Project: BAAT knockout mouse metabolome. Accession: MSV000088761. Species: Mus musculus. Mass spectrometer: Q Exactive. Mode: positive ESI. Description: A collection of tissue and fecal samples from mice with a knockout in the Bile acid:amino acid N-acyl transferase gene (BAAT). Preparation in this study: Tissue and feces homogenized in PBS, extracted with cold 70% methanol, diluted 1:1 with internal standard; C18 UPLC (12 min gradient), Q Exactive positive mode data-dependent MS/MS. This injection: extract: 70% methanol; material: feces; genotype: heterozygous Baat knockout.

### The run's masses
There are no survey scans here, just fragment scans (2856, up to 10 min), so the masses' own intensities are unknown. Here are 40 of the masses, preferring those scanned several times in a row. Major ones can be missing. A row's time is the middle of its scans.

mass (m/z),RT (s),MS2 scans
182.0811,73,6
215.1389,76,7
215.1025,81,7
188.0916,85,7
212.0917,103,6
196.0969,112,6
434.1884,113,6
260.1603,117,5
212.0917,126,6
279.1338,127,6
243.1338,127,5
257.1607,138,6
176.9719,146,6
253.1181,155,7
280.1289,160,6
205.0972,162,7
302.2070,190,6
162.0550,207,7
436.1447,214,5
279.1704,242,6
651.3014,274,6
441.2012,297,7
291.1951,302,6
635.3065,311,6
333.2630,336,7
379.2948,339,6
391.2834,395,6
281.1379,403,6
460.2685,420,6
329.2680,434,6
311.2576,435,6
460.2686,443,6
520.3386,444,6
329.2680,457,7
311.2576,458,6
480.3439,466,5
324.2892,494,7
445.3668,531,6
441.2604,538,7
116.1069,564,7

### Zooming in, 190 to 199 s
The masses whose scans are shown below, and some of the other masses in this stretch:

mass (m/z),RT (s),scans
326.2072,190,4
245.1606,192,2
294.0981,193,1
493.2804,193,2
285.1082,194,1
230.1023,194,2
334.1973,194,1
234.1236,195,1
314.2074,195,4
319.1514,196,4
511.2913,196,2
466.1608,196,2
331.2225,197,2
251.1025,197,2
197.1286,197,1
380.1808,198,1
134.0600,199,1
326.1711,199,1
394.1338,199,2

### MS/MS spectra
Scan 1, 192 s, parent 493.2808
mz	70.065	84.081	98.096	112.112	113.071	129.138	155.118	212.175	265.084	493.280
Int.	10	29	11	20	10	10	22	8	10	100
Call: [M+H]+ of C28H36N4O4; a weak lead is O=C1CC2NCCCNCCCCN(CCCN1)C(=O)C1c3c(cccc32)OC1c1ccc(O)cc1 or something close to it. Estimated probability 0.52.
Peak assignments: 70.065 C4H8N+; 84.081 C5H10N+; 98.096 C6H12N+; 112.112 C7H14N+; 113.071 C5H9N2O+; 129.138 C7H17N2+; 155.118 C8H15N2O+; 212.175 C11H22N3O+; 265.084 C15H11N3O2+•; 493.280 C28H37N4O4+ (precursor)

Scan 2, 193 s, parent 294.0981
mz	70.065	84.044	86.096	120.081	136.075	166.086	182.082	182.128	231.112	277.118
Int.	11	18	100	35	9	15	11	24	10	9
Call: Small ions: 136.075 C8H10NO+, 120.081 C8H10N+, 86.096 C5H12N+, 84.044 C4H6NO+, 70.065 C4H8N+. No confident formula. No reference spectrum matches.

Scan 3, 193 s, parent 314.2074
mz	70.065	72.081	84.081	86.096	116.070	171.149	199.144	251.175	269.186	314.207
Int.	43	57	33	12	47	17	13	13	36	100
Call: The ion is C15H28N3O4+. A better scan would help confirm this. Estimated probability 0.93.
Peak assignments: 70.065 C4H8N+; 72.081 C4H10N+; 84.081 C5H10N+; 86.096 C5H12N+; 116.070 C5H10NO2+; 171.149 C9H19N2O+; 199.144 C10H19N2O2+; 251.175 C14H23N2O2+; 269.186 C14H25N2O3+; 314.207 C15H28N3O4+ (precursor)

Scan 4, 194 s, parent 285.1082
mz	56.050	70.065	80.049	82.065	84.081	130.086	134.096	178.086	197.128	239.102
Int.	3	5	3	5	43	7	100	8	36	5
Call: Tentative formulas, best first: C12H17N2O6+ 0.89. Top candidate: [M+H]+ of C12H16N2O6. Assuming C12H17N2O6+: peaks explained: 239.102 C11H15N2O4+, 197.128 C10H17N2O2+, 178.086 C10H12NO2+, 134.096 C9H12N+, 130.086 C6H12NO2+, 84.081 C5H10N+, 82.065 C5H8N+, 70.065 C4H8N+. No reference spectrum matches.

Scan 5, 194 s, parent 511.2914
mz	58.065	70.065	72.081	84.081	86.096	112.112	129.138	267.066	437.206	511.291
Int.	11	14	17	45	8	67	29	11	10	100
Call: Best ion formula, uncertain: C28H39N4O5+. Another ion of the same compound would help confirm this. Estimated probability 0.71.
Peak assignments: 58.065 C3H8N+; 70.065 C4H8N+; 72.081 C4H10N+; 84.081 C5H10N+; 86.096 C5H12N+; 112.112 C7H14N+; 129.138 C7H17N2+; 437.206 C25H29N2O5+; 511.291 C28H39N4O5+ (precursor)

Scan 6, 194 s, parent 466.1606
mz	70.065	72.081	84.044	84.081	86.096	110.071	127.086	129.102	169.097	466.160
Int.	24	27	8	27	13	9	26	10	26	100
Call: Tentative formulas, best first: C24H24N3O7+ 0.66. Top candidate: [M+H]+ of C24H23N3O7. Assuming C24H24N3O7+: fragments: 169.097 C8H13N2O2+, 129.102 C6H13N2O+, 127.086 C6H11N2O+, 110.071 C5H8N3+, 86.096 C5H12N+, 84.081 C5H10N+, 84.044 C4H6NO+, 72.081 C4H10N+, 70.065 C4H8N+. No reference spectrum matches.

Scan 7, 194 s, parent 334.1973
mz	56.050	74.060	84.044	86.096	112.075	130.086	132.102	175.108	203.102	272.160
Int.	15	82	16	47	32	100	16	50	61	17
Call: [M+H]+ of C14H27N3O6; a weak lead is Thr-Thr-Leu, CC(C)CC(NC(=O)C(NC(=O)C(N)C(C)O)C(C)O)C(=O)O or something close to it. Estimated probability 0.51.
Peak assignments: 56.050 C3H6N+; 74.060 C3H8NO+; 84.044 C4H6NO+; 86.096 C5H12N+; 112.075 C6H10NO+; 130.086 C6H12NO2+; 132.102 C6H14NO2+; 175.108 C7H15N2O3+; 203.102 C8H15N2O4+; 272.160 C12H22N3O4+
Possible structures for C14H27N3O6 [M+H]+ (probability): 15% Thr-Thr-Leu, CC(C)CC(NC(=O)C(NC(=O)C(N)C(C)O)C(C)O)C(=O)O; 11% Thr-Thr-Ile, CCC(C)C(NC(=O)C(NC(=O)C(N)C(C)O)C(C)O)C(=O)O; 74% other

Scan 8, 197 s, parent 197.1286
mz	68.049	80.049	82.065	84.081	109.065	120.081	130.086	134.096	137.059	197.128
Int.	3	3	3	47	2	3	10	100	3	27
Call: Tentatively alpha-Amino-1H-pyrrole-1-hexanoic acid, NC(CCCCn1cccc1)C(=O)O (C10H16N2O2, [M+H]+). Estimated probability 0.63.
Peak assignments: 84.081 C5H10N+; 130.086 C6H12NO2+; 134.096 C9H12N+; 197.128 C10H17N2O2+ (precursor)
Possible structures for C10H16N2O2 [M+H]+ (probability): 63% alpha-Amino-1H-pyrrole-1-hexanoic acid, NC(CCCCn1cccc1)C(=O)O; 3% Amyclenomycin, NC1C=CC(CCC(N)C(=O)O)C=C1; 34% other

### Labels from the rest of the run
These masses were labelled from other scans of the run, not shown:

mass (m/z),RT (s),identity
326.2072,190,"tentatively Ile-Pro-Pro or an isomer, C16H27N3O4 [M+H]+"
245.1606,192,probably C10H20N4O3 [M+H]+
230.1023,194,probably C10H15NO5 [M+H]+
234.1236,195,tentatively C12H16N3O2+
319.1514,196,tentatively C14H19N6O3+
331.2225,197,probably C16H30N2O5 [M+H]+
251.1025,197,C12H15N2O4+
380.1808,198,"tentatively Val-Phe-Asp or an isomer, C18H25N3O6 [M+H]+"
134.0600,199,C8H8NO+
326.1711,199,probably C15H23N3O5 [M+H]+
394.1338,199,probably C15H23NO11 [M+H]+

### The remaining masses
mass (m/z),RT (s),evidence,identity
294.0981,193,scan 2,not assigned
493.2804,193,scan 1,"tentatively O=C1CC2NCCCNCCCCN(CCCN1)C(=O)C1c3c(cccc32)OC1c1ccc(O)cc1 or an isomer, C28H36N4O4 [M+H]+"
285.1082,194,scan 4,not assigned
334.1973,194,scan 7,"tentatively Thr-Thr-Leu or an isomer, C14H27N3O6 [M+H]+"
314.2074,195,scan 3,probably C15H28N3O4+
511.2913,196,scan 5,tentatively C28H39N4O5+
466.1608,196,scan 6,not assigned
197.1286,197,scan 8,"tentatively alpha-Amino-1H-pyrrole-1-hexanoic acid, C10H16N2O2 [M+H]+"